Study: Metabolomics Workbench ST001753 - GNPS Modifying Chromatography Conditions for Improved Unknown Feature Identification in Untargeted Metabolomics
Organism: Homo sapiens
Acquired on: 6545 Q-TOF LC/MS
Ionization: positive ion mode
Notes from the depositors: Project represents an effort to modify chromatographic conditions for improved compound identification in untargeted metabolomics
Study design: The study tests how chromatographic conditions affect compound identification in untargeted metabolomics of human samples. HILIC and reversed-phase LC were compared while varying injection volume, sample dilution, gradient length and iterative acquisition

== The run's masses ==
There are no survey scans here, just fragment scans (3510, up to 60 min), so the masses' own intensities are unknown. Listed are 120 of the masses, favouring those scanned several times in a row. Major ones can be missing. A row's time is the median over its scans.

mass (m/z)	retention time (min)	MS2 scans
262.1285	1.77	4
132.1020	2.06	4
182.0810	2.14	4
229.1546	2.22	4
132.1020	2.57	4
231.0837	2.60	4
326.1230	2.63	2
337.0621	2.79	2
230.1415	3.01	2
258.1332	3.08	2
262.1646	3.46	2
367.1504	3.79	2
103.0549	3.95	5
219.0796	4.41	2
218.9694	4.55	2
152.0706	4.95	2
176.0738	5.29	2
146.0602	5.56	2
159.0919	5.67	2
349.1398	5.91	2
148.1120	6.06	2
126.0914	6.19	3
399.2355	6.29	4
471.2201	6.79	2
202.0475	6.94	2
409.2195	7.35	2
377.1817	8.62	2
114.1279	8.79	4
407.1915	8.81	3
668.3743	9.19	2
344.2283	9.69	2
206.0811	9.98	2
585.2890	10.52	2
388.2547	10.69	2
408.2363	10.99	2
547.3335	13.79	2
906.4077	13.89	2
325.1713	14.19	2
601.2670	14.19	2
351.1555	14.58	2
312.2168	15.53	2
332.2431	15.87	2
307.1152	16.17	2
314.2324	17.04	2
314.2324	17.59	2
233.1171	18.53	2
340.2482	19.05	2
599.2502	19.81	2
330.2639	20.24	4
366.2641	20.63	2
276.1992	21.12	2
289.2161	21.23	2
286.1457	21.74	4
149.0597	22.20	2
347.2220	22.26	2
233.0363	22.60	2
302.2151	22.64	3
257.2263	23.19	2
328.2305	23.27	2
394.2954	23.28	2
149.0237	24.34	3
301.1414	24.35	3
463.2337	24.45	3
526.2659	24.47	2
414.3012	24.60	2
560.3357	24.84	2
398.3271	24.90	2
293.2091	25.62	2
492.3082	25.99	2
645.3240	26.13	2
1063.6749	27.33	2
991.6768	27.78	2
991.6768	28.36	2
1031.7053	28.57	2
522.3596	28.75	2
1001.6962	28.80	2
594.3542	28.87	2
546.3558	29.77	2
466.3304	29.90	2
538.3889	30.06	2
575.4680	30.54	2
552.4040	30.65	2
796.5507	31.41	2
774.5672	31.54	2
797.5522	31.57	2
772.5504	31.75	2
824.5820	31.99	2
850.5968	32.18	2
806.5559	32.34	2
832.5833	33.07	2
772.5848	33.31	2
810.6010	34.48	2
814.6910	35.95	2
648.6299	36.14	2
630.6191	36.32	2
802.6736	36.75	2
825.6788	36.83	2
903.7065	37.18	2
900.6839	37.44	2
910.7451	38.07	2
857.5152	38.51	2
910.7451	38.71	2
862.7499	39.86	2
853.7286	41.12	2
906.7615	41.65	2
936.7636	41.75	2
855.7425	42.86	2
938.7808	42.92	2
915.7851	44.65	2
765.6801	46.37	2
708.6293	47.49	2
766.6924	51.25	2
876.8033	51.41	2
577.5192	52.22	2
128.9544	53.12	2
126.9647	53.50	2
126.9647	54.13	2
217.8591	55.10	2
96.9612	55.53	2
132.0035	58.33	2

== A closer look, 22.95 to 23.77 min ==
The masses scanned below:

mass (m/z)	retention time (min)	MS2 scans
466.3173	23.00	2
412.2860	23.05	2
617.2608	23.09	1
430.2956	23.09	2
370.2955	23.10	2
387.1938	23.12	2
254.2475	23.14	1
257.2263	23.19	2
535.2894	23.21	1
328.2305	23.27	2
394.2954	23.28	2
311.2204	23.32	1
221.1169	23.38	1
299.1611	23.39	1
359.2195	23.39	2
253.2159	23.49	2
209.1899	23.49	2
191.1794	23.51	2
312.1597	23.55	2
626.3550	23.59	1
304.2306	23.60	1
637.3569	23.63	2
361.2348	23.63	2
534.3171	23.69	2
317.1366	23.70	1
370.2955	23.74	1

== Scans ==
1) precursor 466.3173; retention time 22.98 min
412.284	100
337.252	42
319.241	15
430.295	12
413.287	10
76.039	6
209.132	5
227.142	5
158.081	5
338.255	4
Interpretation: C26H43NO6, seen as [M+H]+. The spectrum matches glycocholic acid, CC(CCC(=O)NCC(=O)O)C1CCC2C3C(O)CC4CC(O)CCC4(C)C3CC(O)C12C (MSI level 2). Isomers are not excluded.
Annotated peaks:
76.039 C2H6NO2+
158.081 C7H12NO3+ (*C(C)CCC(=O)NCC(=O)O)
209.132 C16H17+
227.142 C16H19O+
319.241 C24H31+
337.252 C24H33O+
412.284 C26H38NO3+
430.295 C26H40NO4+

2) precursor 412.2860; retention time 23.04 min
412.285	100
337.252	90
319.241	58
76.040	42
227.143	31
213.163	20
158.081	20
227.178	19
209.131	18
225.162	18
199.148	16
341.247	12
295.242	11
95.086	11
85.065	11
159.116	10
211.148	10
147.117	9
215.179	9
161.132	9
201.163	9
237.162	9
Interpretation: Ion formula C26H38NO3+; adduct and structure open. May be an in-source fragment. (p = 0.99).
Annotated peaks:
76.040 C2H6NO2+
85.065 C5H9O+
95.086 C7H11+
147.117 C11H15+
158.081 C7H12NO3+
159.116 C12H15+
161.132 C12H17+
199.148 C15H19+
201.163 C15H21+
209.131 C16H17+
211.148 C16H19+
213.163 C16H21+
215.179 C16H23+
225.162 C17H21+
227.143 C16H19O+
227.178 C17H23+
237.162 C18H21+
295.242 C22H31+
319.241 C24H31+
337.252 C24H33O+
341.247 C23H33O2+
412.285 precursor

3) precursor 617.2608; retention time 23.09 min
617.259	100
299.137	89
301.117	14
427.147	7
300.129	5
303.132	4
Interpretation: C33H37N4O8+; most likely C33H36N4O8 as [M+H]+. No structure assigned. (p = 0.94).
Annotated peaks:
299.137 C17H19N2O3+
301.117 C16H17N2O4+
303.132 C16H19N2O4+
427.147 C22H23N2O7+
617.259 precursor
Ranked candidates for C33H36N4O8 [M+H]+:
6% C=CC1=C(C)C(=Cc2[nH]c(Cc3[nH]c(C=C4NC(=O)C(C)C4=CC(=O)O)c(C)c3CCC(=O)O)c(CCC(=O)O)c2C)NC1=O (in silico)
5% CC(=O)c1c(O)[nH]c(C=C2N=C(CC3=NC(=Cc4[nH]c(O)c(C(C)=O)c4C)C(C)=C3CCC(=O)O)C(CCC(=O)O)=C2C)c1C
3% C=CC1=C(C)C(=O)NC1=Cc1[nH]c(Cc2[nH]c(C=C3NC(=O)C(CC(=O)O)=C3C)c(C)c2CCC(=O)O)c(CCC(=O)O)c1C (in silico)
86% something else

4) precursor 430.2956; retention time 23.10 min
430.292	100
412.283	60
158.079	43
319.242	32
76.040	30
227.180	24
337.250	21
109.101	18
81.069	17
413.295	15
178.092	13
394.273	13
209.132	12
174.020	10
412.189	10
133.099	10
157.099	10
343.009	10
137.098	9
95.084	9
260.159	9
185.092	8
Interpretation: Ion formula C26H40NO4+; adduct and structure open. (p = 0.99).
Annotated peaks:
76.040 C2H6NO2+
81.069 C6H9+
109.101 C8H13+
209.132 C16H17+
227.180 C17H23+
319.242 C24H31+
337.250 C24H33O+
394.273 C26H36NO2+
412.283 C26H38NO3+
430.292 precursor

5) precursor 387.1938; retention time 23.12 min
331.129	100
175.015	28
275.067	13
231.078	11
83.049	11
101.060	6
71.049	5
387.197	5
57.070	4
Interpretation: Best ion formula, uncertain: C21H27N2O5+. (p = 0.75).
Annotated peaks:
57.070 C4H9+
71.049 C4H7O+
83.049 C5H7O+
101.060 C5H9O2+
275.067 C13H11N2O5+
331.129 C17H19N2O5+

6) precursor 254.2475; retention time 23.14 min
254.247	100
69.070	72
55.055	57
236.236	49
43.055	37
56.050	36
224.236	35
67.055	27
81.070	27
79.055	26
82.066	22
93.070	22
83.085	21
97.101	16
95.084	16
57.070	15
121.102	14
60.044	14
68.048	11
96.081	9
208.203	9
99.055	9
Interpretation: Ion formula C16H32NO+; adduct and structure open. (p = 0.99).
Annotated peaks:
43.055 C3H7+
55.055 C4H7+
56.050 C3H6N+
57.070 C4H9+
60.044 C2H6NO+
67.055 C5H7+
69.070 C5H9+
79.055 C6H7+
81.070 C6H9+
82.066 C5H8N+
83.085 C6H11+
93.070 C7H9+
95.084 C7H11+
96.081 C6H10N+
97.101 C7H13+
224.236 C15H30N+
236.236 C16H30N+
254.247 precursor

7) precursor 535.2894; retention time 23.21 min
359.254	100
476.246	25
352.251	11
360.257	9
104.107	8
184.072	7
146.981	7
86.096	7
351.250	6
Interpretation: C27H44NaO9+; most likely C27H44O9 as [M+Na]+. No structure assigned. (p = 0.82).
Annotated peaks:
351.250 C19H36NaO4+
359.254 C21H36NaO3+

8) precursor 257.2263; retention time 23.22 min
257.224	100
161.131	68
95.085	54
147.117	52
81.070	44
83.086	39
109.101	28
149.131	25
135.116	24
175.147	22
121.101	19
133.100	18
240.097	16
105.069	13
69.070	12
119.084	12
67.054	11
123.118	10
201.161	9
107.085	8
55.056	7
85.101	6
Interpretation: Ion formula C19H29+; adduct and structure open. (p = 1.00). Likely class: Steroids and steroid derivatives.
Annotated peaks:
67.054 C5H7+
69.070 C5H9+
81.070 C6H9+
83.086 C6H11+
85.101 C6H13+
95.085 C7H11+
105.069 C8H9+
107.085 C8H11+
109.101 C8H13+
121.101 C9H13+
133.100 C10H13+
147.117 C11H15+
161.131 C12H17+
175.147 C13H19+
257.224 precursor
Ranked candidates:
17% Androstane-3,17-diol, CC12CCC3C(CCC4CC(O)CCC43C)C1CCC2O as [M+H-2H2O]+
9% CC12CCCC1C1CC=C3CC(O)CCC3(C)C1CC2 as [M+H-H2O]+
9% CC12CCCC=C1CCC1C2CCC2(C)C(O)CCC12 as [M+H-H2O]+
65% something else

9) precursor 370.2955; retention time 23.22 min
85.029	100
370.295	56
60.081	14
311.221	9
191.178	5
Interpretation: C21H40NO4+; most likely C21H40NO4 as [M]+. No structure assigned. (p = 0.89).
Annotated peaks:
60.081 C3H10N+
85.029 C4H5O2+
191.178 C14H23+
311.221 C18H31O4+
370.295 precursor

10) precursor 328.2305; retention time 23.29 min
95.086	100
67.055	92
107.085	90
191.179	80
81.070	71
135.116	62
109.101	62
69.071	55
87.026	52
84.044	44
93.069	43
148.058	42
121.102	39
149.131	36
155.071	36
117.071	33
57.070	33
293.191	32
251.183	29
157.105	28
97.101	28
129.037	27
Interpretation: Best ion formula, uncertain: C18H34NO2S+. (p = 0.52).
Annotated peaks:
57.070 C4H9+
67.055 C5H7+
69.071 C5H9+
81.070 C6H9+
84.044 C4H6NO+
87.026 C4H7S+
93.069 C7H9+
95.086 C7H11+
97.101 C7H13+
107.085 C8H11+
109.101 C8H13+
121.102 C9H13+
129.037 C6H9OS+
135.116 C10H15+
191.179 C14H23+
251.183 C16H27S+

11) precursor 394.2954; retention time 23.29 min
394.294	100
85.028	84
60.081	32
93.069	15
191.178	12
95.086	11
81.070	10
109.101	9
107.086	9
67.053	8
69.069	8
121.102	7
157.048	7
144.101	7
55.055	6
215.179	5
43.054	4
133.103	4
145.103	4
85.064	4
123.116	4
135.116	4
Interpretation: Level 3: CAR 16:3 | C23H39NO4 | [M+H]+. Double-bond position and branching are not determined.
Annotated peaks:
43.054 C3H7+
55.055 C4H7+
60.081 C3H10N+
67.053 C5H7+
69.069 C5H9+
81.070 C6H9+
85.028 C4H5O2+
85.064 C5H9O+
93.069 C7H9+
95.086 C7H11+
107.086 C8H11+
109.101 C8H13+
123.116 C9H15+
135.116 C10H15+
144.101 C7H14NO2+
157.048 C7H9O4+
191.178 C14H23+
215.179 C16H23+
394.294 precursor

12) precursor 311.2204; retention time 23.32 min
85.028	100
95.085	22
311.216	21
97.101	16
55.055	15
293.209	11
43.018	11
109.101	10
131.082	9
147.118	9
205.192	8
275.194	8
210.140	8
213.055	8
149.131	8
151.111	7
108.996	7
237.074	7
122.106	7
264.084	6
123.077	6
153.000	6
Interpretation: Ranked ion formulas (unconfirmed): C18H31O4+ 0.83. Under C18H31O4+: assigned product ions: 293.209 C18H29O3+, 151.111 C10H15O+, 109.101 C8H13+, 97.101 C7H13+, 95.085 C7H11+, 85.028 C4H5O2+, 55.055 C4H7+, 43.018 C2H3O+. Losses from the precursor: H2O to 293.209.

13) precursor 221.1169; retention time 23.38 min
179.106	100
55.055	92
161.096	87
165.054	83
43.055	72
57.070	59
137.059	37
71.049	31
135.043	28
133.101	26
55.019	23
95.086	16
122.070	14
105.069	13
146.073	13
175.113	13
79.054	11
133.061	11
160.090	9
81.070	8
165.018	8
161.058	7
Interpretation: Ion formula C13H17O3+; adduct and structure open. (p = 1.00).
Annotated peaks:
43.055 C3H7+
55.019 C3H3O+
55.055 C4H7+
57.070 C4H9+
71.049 C4H7O+
79.054 C6H7+
81.070 C6H9+
95.086 C7H11+
105.069 C8H9+
133.101 C10H13+
135.043 C8H7O2+
137.059 C8H9O2+
146.073 C10H10O+•
161.096 C11H13O+
165.054 C9H9O3+
179.106 C11H15O2+

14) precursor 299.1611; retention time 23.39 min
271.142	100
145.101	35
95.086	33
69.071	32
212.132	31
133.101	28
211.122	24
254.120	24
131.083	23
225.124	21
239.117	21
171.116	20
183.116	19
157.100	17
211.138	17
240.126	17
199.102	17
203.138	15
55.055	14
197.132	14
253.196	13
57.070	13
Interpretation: Low-mass fragments fit 171.116 C13H15+, 145.101 C11H13+, 133.101 C10H13+, 95.086 C7H11+, 57.070 C4H9+, 55.055 C4H7+.

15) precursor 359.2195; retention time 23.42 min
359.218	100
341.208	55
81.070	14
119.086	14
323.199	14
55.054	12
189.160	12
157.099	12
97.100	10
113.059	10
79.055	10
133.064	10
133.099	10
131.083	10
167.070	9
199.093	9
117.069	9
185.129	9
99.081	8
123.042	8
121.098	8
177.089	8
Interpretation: Best ion formula, uncertain: C20H32NaO4+. (p = 0.84).
Annotated peaks:
55.054 C4H7+
79.055 C6H7+
81.070 C6H9+
99.081 C6H11O+
113.059 C6H9O2+
117.069 C9H9+
119.086 C9H11+
123.042 C5H8NaO2+
133.064 C9H9O+
167.070 C9H11O3+
177.089 C9H14NaO2+
199.093 C8H16NaO4+
341.208 C20H30NaO3+
359.218 precursor
Ranked candidates for C20H32O4 [M+Na]+:
28% Prostaglandin A1, CCCCCC(O)C=CC1C=CC(=O)C1CCCCCCC(=O)O
72% something else

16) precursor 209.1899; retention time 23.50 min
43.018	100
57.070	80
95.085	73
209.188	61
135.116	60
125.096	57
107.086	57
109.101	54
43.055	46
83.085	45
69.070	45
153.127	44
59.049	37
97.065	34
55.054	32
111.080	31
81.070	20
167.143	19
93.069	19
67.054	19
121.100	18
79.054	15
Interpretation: Ion formula C14H25O+; adduct and structure open. (p = 1.00).
Annotated peaks:
43.018 C2H3O+
43.055 C3H7+
55.054 C4H7+
57.070 C4H9+
59.049 C3H7O+
67.054 C5H7+
69.070 C5H9+
79.054 C6H7+
81.070 C6H9+
83.085 C6H11+
93.069 C7H9+
95.085 C7H11+
97.065 C6H9O+
107.086 C8H11+
109.101 C8H13+
111.080 C7H11O+
121.100 C9H13+
125.096 C8H13O+
135.116 C10H15+
153.127 C10H17O+
167.143 C11H19O+
209.188 precursor

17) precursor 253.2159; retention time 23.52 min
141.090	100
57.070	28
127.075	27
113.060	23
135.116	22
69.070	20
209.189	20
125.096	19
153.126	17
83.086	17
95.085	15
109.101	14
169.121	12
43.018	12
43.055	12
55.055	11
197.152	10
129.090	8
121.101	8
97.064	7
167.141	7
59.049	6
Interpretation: C16H29O2+; most likely C16H28O2 as [M+H]+. No structure assigned. (p = 0.78).
Annotated peaks:
43.018 C2H3O+
43.055 C3H7+
55.055 C4H7+
57.070 C4H9+
59.049 C3H7O+
69.070 C5H9+
83.086 C6H11+
95.085 C7H11+
97.064 C6H9O+
109.101 C8H13+
113.060 C6H9O2+
121.101 C9H13+
125.096 C8H13O+
127.075 C7H11O2+
129.090 C7H13O2+
135.116 C10H15+
141.090 C8H13O2+
153.126 C10H17O+
169.121 C10H17O2+
197.152 C12H21O2+
209.189 C14H25O+

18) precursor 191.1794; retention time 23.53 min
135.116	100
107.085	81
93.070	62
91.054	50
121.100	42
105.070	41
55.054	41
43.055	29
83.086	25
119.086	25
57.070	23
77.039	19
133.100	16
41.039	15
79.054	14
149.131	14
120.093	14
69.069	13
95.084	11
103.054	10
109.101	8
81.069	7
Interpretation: Ion formula C14H23+; adduct and structure open. (p = 1.00).
Annotated peaks:
41.039 C3H5+
43.055 C3H7+
55.054 C4H7+
57.070 C4H9+
69.069 C5H9+
77.039 C6H5+
79.054 C6H7+
81.069 C6H9+
83.086 C6H11+
91.054 C7H7+
93.070 C7H9+
95.084 C7H11+
105.070 C8H9+
107.085 C8H11+
109.101 C8H13+
119.086 C9H11+
120.093 C9H12+•
121.100 C9H13+
133.100 C10H13+
135.116 C10H15+

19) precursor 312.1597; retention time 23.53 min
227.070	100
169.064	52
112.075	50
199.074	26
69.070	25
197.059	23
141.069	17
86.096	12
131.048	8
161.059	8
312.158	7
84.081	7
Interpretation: Likely Piperettine, O=C(C=CC=CC=Cc1ccc2c(c1)OCO2)N1CCCCC1 (C19H21NO3, [M+H]+). (p = 0.72).
Annotated peaks:
69.070 C5H9+
84.081 C5H10N+ tetrahydropyridinium (piperidine type)
86.096 C5H12N+ (*N1CCCCC1)
112.075 C6H10NO+ (*C(=O)N1CCCCC1)
131.048 C9H7O+
141.069 C11H9+
161.059 C10H9O2+
169.064 C12H9O+
197.059 C13H9O2+
199.074 C13H11O2+ (*C=CC=CC=Cc1ccc2c(c1)OCO2)
227.070 C14H11O3+ (*C(=O)C=CC=CC=Cc1ccc2c(c1)OCO2)
312.158 precursor
Ranked candidates for C19H21NO3 [M+H]+:
72% Piperettine, O=C(C=CC=CC=Cc1ccc2c(c1)OCO2)N1CCCCC1
28% something else

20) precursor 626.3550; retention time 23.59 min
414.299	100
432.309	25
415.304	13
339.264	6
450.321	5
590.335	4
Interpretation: C32H52NO11+; most likely C32H51NO11 as [M+H]+. No structure assigned. (p = 0.95). Likely class: Steroids and steroid derivatives.
Annotated peaks:
414.299 C26H40NO3+
432.309 C26H42NO4+
450.321 C26H44NO5+
Ranked candidates for C32H51NO11 [M+H]+:
17% CC(CCC(=O)NCC(=O)O)C1CCC2C3CCC4CC(OC5OC(C(=O)O)C(O)C(O)C5O)CCC4(C)C3CC(O)C12C (in silico)
15% Glycochenodeoxycholic acid 3-glucuronide, CC(CCC(=O)NCC(=O)O)C1CCC2C3C(O)CC4CC(OC5OC(C(=O)O)C(O)C(O)C5O)CCC4(C)C3CCC12C
68% something else

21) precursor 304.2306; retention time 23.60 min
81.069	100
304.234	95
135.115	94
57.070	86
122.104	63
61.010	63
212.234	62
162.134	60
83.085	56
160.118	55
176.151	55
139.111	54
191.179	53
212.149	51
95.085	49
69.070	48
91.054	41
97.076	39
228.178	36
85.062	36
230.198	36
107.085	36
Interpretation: Low-mass fragments fit 97.076 C5H9N2+, 95.085 C7H11+, 91.054 C7H7+, 83.085 C6H11+, 81.069 C6H9+, 69.070 C5H9+, 57.070 C4H9+. Commonly read as 91.054 (benzyl or tropylium), though other structures fit.

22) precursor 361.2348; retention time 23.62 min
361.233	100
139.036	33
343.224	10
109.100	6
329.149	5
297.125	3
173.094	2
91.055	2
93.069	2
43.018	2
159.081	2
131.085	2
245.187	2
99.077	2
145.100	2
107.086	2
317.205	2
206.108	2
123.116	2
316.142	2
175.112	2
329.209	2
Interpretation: C20H34NaO4+; most likely C20H34O4 as [M+Na]+. No structure assigned. (p = 0.98).
Annotated peaks:
43.018 C2H3O+
93.069 C7H9+
107.086 C8H11+
109.100 C8H13+
123.116 C9H15+
131.085 C10H11+
139.036 C5H8NaO3+
145.100 C11H13+
173.094 C10H14NaO+
175.112 C12H15O+
245.187 C15H26NaO+
329.209 C19H30NaO3+
343.224 C20H32NaO3+
361.233 precursor

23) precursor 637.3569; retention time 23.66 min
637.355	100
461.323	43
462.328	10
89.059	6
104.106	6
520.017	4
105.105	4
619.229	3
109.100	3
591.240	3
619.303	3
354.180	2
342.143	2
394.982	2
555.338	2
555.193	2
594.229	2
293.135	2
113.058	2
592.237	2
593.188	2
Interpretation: Best ion formula, uncertain: C32H54NaO11+. A better scan would help confirm this. (p = 0.87).
Annotated peaks:
89.059 C4H9O2+
109.100 C8H13+
293.135 C14H22NaO5+
461.323 C26H46NaO5+
637.355 precursor

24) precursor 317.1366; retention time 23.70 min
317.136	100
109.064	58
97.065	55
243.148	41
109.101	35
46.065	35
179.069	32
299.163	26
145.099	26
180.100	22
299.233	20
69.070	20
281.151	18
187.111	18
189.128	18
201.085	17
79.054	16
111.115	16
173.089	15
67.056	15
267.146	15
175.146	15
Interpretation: Low-mass fragments fit 109.101 C8H13+, 97.065 C6H9O+, 79.054 C6H7+, 69.070 C5H9+, 46.065 C2H8N+.

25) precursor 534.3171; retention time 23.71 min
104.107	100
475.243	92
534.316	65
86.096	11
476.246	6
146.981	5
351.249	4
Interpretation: A weak lead: LPC 16:0;O, C24H50NO8P, [M+Na]+. (p = 0.97).
Annotated peaks:
86.096 C5H12N+
104.107 C5H14NO+
146.981 C2H5NaO4P+
351.249 C19H36NaO4+
475.243 C21H41NaO8P+
534.316 precursor

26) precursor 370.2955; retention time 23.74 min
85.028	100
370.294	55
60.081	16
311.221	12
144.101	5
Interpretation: CAR 14:1, C21H39NO4, [M+H]+; acylcarnitine by its class-specific fragments.
Annotated peaks:
60.081 C3H10N+
85.028 C4H5O2+
144.101 C7H14NO2+
311.221 C18H31O4+
370.294 precursor

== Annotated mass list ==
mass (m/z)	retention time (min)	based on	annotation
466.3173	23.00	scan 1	putatively glycocholic acid, C26H43NO6 [M+H]+
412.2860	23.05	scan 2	C26H38NO3+
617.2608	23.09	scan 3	probably C33H36N4O8 [M+H]+
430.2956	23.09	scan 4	C26H40NO4+
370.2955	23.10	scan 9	probably C21H40NO4 [M]+
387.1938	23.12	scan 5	tentatively C21H27N2O5+
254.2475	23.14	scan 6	C16H32NO+
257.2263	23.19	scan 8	C19H29+
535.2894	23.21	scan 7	probably C27H44O9 [M+Na]+
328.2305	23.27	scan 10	tentatively C18H34NO2S+
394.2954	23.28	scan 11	CAR 16:3, C23H39NO4 [M+H]+
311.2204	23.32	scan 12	unlabelled
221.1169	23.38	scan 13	C13H17O3+
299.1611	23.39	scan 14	unlabelled
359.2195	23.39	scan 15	tentatively C20H32NaO4+
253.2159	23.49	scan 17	probably C16H28O2 [M+H]+
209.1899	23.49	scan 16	C14H25O+
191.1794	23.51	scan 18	C14H23+
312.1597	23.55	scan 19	likely Piperettine, C19H21NO3 [M+H]+
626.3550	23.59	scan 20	probably C32H51NO11 [M+H]+
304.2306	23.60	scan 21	unlabelled
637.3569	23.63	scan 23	tentatively C32H54NaO11+
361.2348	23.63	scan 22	probably C20H34O4 [M+Na]+
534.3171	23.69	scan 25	tentatively LPC 16:0;O, C24H50NO8P [M+Na]+
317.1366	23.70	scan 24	unlabelled
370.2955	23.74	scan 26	CAR 14:1, C21H39NO4 [M+H]+